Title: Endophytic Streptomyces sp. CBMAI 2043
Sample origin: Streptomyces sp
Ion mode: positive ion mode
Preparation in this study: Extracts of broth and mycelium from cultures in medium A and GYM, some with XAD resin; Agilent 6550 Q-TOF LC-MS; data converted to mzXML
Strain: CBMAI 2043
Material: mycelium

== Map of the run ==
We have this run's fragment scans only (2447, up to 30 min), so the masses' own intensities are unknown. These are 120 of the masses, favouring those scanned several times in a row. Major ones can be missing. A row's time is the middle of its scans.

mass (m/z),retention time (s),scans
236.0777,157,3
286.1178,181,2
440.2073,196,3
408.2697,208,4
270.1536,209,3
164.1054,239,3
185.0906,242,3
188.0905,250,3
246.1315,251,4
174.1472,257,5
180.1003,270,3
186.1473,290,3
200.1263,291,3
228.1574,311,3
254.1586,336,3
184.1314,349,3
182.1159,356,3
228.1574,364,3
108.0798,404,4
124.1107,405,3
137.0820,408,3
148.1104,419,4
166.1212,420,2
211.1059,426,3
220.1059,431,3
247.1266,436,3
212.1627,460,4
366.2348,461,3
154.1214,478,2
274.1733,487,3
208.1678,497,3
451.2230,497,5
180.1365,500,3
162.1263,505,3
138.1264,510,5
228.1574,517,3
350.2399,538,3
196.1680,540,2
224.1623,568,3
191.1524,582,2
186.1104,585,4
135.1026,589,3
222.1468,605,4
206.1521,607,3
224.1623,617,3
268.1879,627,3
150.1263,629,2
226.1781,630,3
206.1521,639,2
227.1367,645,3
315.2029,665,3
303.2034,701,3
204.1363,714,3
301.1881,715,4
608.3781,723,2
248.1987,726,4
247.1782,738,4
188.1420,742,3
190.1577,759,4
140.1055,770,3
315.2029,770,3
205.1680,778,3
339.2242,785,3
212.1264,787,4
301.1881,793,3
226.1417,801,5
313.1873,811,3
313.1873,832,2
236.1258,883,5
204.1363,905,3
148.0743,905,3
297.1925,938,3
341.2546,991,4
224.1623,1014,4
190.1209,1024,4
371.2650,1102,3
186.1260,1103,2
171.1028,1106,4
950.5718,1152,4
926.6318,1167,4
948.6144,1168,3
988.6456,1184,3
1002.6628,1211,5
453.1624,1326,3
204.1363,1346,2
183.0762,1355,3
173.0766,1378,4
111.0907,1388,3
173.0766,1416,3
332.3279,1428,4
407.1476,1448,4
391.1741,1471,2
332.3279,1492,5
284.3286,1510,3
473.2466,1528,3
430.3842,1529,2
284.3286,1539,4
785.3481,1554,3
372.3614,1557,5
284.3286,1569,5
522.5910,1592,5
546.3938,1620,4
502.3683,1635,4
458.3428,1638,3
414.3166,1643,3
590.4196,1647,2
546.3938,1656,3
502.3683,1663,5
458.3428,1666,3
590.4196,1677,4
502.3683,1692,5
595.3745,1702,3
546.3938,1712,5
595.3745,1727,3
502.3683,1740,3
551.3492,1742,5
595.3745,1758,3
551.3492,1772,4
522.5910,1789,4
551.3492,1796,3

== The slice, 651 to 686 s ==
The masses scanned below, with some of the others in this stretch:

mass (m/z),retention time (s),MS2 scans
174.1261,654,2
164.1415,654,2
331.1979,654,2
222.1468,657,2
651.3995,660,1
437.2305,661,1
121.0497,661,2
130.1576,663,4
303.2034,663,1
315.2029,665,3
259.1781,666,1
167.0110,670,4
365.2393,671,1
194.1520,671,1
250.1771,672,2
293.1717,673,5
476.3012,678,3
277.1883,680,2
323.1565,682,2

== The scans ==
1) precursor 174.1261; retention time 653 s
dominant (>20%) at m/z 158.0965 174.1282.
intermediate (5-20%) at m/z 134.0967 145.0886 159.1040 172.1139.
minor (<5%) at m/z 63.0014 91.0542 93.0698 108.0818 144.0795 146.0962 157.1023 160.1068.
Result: Composition C12H16N+; not identified further. Estimated probability 0.97.

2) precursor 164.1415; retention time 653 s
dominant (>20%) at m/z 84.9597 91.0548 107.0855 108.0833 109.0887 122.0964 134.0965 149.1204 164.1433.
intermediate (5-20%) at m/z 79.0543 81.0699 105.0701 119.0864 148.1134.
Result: Fragment formulas: 134.0965 C9H12N+, 122.0964 C8H12N+, 107.0855 C8H11+. Ion C11H18N+, likely [M+H]+ of C11H17N; structure open. Estimated probability 0.94.

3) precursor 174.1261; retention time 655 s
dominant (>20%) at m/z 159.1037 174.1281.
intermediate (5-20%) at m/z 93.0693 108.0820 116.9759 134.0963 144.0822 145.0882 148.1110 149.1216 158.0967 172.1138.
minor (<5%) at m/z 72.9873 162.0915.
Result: Peaks explained: 158.0967 C11H12N+, 134.0963 C9H12N+. Composition C12H16N+; not identified further. Estimated probability 0.97.

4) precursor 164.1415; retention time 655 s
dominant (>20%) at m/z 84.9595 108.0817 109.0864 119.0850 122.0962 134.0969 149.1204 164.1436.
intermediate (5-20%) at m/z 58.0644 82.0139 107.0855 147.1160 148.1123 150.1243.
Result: Fragments: 122.0962 C8H12N+, 108.0817 C7H10N+. Ion C11H18N+, likely [M+H]+ of C11H17N; structure open. Estimated probability 0.93.

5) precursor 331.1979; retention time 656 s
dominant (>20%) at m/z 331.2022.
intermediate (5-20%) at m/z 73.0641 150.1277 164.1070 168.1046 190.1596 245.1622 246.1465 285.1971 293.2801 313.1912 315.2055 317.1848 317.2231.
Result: Losses from the precursor: H2O to 313.1912. Fragment formulas: 313.1912 C19H25N2O2+, 73.0641 C4H9O+. Ion formula probably C19H27N2O3+.

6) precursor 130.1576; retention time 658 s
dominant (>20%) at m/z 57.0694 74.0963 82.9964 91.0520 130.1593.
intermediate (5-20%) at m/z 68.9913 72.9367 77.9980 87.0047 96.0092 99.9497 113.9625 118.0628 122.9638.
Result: Fragments: 74.0963 C4H12N+, 57.0694 C4H9+. Composition C8H20N+; not identified further. Estimated probability 0.95.

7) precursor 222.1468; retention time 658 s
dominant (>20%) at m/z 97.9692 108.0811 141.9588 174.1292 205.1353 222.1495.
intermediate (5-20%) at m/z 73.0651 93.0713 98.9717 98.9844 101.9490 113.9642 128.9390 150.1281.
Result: Assigned product ions: 108.0811 C7H10N+, 73.0651 C4H9O+. Ion formula probably C13H20NO2+. Much of the strong signal is not assigned to this ion.

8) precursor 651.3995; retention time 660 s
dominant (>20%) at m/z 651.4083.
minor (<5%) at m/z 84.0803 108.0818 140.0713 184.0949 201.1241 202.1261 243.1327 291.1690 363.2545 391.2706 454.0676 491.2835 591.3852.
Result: Losses from the precursor: C2H4O2 to 591.3852. Low-mass fragments fit 140.0713 C7H10NO2+, 84.0803 C5H10N+.

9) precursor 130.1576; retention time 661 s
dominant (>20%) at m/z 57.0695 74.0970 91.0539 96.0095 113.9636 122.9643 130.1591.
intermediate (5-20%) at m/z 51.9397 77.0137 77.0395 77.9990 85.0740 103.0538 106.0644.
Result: Losses from the precursor: C4H8 to 74.0970. Peaks explained: 74.0970 C4H12N+, 57.0695 C4H9+. Ion formula probably C8H20N+. Much of the strong signal is not assigned to this ion.

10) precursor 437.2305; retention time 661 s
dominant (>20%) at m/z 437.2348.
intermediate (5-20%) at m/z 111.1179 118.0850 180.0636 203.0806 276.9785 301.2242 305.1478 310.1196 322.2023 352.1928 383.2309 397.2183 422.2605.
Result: No confident match or formula.

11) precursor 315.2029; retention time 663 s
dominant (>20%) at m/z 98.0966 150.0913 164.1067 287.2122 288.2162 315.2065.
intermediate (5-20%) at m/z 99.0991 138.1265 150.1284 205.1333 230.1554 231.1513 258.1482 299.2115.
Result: Ranked ion formulas (unconfirmed): C19H27N2O2+, score 0.82. If right, neutral C19H26N2O2, [M+H]+. If C19H27N2O2+: peaks explained: 287.2122 C18H27N2O+, 164.1067 C10H14NO+, 150.0913 C9H12NO+, 98.0966 C6H12N+.

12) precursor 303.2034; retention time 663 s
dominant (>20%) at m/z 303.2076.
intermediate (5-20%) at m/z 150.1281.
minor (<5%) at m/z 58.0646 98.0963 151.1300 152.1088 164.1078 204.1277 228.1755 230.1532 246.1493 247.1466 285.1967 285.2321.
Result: Losses from the precursor: H2O to 285.1967. Ranked ion formulas (unconfirmed): C18H27N2O2+, score 0.91. If right, neutral C18H26N2O2, [M+H]+. If C18H27N2O2+: assigned ions: 285.1967 C18H25N2O+, 150.1281 C10H16N+, 58.0646 C3H8N+.

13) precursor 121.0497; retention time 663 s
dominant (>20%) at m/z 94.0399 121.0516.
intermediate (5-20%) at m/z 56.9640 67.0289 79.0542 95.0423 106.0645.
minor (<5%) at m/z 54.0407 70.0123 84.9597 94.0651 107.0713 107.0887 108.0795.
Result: Losses from the precursor: HCN to 94.0399. Ion C5H5N4+, likely [M+H]+ of C5H4N4; structure open. This spectrum alone may not be enough to confirm it. Estimated probability 0.70.
Chance of each structure for C5H4N4 [M+H]+:
- Purine, c1ncc2nc[nH]c2n1 51%
- something else 49%

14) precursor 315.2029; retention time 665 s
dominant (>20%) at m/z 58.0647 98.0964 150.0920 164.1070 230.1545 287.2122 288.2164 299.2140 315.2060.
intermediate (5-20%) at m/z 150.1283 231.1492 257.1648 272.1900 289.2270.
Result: Low-mass fragments fit 150.1283 C10H16N+, 150.0920 C9H12NO+, 98.0964 C6H12N+, 58.0647 C3H8N+. Ranked ion formulas (unconfirmed): C19H27N2O2+, score 0.48.

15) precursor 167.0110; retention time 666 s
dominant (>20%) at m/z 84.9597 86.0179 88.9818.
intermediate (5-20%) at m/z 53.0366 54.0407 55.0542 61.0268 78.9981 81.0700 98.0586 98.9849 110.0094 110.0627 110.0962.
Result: Low-mass fragments fit 55.0542 C4H7+.

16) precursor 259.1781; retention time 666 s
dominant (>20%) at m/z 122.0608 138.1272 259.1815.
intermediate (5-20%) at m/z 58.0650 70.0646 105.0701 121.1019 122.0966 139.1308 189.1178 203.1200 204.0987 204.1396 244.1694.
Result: Peaks explained: 138.1272 C9H16N+, 122.0608 C7H8NO+. Ion formula probably C16H23N2O+. Estimated probability 0.60.

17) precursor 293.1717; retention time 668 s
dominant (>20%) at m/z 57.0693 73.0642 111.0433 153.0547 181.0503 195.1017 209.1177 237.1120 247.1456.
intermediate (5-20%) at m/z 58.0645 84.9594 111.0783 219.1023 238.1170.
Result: Losses from the precursor: C4H8 to 237.1120. Ion formula probably C17H25O4+. This scan alone may not settle the call. Estimated probability 0.82.

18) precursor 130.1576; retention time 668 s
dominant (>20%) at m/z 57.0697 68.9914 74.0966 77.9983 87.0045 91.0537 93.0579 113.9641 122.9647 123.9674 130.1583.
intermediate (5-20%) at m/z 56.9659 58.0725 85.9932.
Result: Losses from the precursor: C4H8 to 74.0966. Fragments: 74.0966 C4H12N+, 57.0697 C4H9+. Ion formula probably C8H20N+. Much of the strong signal is not assigned to this ion.

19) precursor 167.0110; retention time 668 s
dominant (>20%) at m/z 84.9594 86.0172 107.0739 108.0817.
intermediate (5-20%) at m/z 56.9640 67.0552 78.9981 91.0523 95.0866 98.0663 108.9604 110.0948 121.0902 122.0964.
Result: Not annotated.

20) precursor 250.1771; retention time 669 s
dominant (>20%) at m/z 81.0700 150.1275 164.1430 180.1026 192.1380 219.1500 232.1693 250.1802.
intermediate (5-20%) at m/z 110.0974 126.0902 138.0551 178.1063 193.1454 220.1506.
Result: Losses from the precursor: H2O to 232.1693. Ion formula probably C15H24NO2+. Estimated probability 0.75.
Chance of each structure:
- C=C1C(=O)OC2CC3(C)CCCC(=C)C3CC12 as [M+NH4]+ 7%
- CC=CCCCCC1=C(C)C(=O)N2CCCC2O1 as [M+H]+ 4%
- something else 89%

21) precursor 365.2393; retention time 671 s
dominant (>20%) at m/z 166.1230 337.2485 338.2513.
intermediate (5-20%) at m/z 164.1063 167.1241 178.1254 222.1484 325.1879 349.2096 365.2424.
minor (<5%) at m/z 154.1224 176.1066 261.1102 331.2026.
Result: Losses from the precursor: CO to 337.2485. Fragments: 337.2485 C19H33N2O3+, 222.1484 C13H20NO2+, 166.1230 C10H16NO+, 164.1063 C10H14NO+. Ion formula probably C20H33N2O4+. Estimated probability 0.60.

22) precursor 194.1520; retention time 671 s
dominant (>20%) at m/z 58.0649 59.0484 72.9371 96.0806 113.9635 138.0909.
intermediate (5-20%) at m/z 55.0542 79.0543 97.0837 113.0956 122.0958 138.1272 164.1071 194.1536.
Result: Peaks explained: 138.1272 C9H16N+, 138.0909 C8H12NO+, 113.0956 C7H13O+, 96.0806 C6H10N+, 59.0484 C3H7O+, 58.0649 C3H8N+. Ion C12H20NO+, likely [M+H]+ of C12H19NO; structure open. Estimated probability 0.96.

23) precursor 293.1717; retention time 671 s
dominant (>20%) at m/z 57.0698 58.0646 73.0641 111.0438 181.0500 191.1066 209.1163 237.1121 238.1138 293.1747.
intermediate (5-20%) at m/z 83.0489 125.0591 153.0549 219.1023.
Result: Losses from the precursor: C4H8 to 237.1121. Ion formula probably C17H25O4+. This scan alone may not settle the call. Estimated probability 0.82.

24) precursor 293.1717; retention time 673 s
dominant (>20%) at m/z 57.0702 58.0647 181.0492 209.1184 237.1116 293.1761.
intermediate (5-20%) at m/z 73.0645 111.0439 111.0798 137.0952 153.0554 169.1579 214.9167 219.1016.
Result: Losses from the precursor: C4H8 to 237.1116. Assigned product ions: 237.1116 C13H17O4+, 209.1184 C12H17O3+, 57.0702 C4H9+. Ion formula probably C17H25O4+. Estimated probability 0.84.

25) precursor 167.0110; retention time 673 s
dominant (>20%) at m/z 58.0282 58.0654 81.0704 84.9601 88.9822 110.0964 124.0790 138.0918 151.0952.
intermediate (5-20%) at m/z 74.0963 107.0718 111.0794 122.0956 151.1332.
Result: Low-mass fragments fit 58.0282 C2H4NO+.

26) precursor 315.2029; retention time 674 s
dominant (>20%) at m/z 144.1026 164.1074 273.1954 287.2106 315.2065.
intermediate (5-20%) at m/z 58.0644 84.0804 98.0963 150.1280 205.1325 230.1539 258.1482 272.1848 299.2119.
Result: Losses from the precursor: CO to 287.2106, C2H2O to 273.1954. Low-mass fragments fit 164.1074 C10H14NO+, 150.1280 C10H16N+, 144.1026 C7H14NO2+, 98.0963 C6H12N+, 58.0644 C3H8N+. Ranked ion formulas (unconfirmed): C19H27N2O2+, score 0.48.

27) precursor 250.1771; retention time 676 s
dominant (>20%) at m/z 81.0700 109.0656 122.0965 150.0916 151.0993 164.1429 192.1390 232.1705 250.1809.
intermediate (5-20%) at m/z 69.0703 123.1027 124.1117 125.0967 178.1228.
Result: Assigned product ions: 232.1705 C15H22NO+, 164.1429 C11H18N+, 150.0916 C9H12NO+, 81.0700 C6H9+. Ion C15H24NO2+, likely [M+H]+ of C15H23NO2; structure open. Estimated probability 0.84.

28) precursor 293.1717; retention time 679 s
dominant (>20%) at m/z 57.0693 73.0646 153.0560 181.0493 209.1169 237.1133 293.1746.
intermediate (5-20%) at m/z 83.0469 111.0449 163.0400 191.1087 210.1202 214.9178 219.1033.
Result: Ion formula probably C17H25O4+. This scan alone may not settle the call. Estimated probability 0.82.

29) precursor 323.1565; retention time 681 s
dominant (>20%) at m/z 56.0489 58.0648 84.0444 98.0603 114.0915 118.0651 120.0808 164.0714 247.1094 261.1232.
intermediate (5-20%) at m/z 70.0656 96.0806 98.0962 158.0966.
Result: Losses from the precursor: C8H13NO5 to 120.0808. Low-mass fragments fit 118.0651 C8H8N+, 114.0915 C6H12NO+, 98.0603 C5H8NO+, 84.0444 C4H6NO+, 58.0648 C3H8N+. Ranked ion formulas (unconfirmed): C16H23N2O5+, score 0.20.

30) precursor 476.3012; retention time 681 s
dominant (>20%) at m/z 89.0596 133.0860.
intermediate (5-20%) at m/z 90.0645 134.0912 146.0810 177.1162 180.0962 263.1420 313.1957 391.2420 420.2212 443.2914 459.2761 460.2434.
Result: Assigned product ions: 133.0860 C6H13O3+, 89.0596 C4H9O2+. Likely decaethylene glycol, OCCOCCOCCOCCOCCOCCOCCOCCOCCOCCO (C20H42O11, [M+NH4]+). Estimated probability 0.83. Likely class: Organooxygen compounds.
Chance of each structure for C20H42O11 [M+NH4]+:
- decaethylene glycol, OCCOCCOCCOCCOCCOCCOCCOCCOCCOCCO 83%
- COC(COCCOCCOCCOCCOCCOCCOCCOCCO)OC 3%
- something else 14%

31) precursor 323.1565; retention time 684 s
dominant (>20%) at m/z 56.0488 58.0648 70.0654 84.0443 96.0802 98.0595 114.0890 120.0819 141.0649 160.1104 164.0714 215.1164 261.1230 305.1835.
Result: Low-mass fragments fit 96.0802 C6H10N+, 84.0443 C4H6NO+, 70.0654 C4H8N+, 58.0648 C3H8N+, 56.0488 C3H6N+.

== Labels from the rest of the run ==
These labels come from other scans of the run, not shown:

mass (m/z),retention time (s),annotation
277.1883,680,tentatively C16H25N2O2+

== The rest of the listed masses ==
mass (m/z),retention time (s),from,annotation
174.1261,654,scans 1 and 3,C12H16N+
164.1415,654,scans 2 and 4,probably C11H17N [M+H]+
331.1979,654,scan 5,tentatively C19H27N2O3+
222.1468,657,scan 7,tentatively C13H20NO2+ (the spectrum may be mixed)
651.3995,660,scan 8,unassigned
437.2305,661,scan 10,unassigned
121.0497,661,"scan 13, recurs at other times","probably C5H4N4 [M+H]+ (perhaps background, or a peak's tail)"
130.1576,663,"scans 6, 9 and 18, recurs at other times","C8H20N+ (perhaps background, or a peak's tail)"
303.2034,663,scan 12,unassigned
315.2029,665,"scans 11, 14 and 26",unassigned
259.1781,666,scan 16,tentatively C16H23N2O+
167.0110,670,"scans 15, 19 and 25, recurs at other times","unassigned (perhaps background, or a peak's tail)"
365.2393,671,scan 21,tentatively C20H33N2O4+
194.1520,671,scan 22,probably C12H19NO [M+H]+
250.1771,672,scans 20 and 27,probably C15H23NO2 [M+H]+
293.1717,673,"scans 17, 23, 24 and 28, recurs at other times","tentatively C17H25O4+ (perhaps background, or a peak's tail)"
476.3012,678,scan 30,"likely decaethylene glycol, C20H42O11 [M+NH4]+, usually a lab contaminant"
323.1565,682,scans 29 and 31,unassigned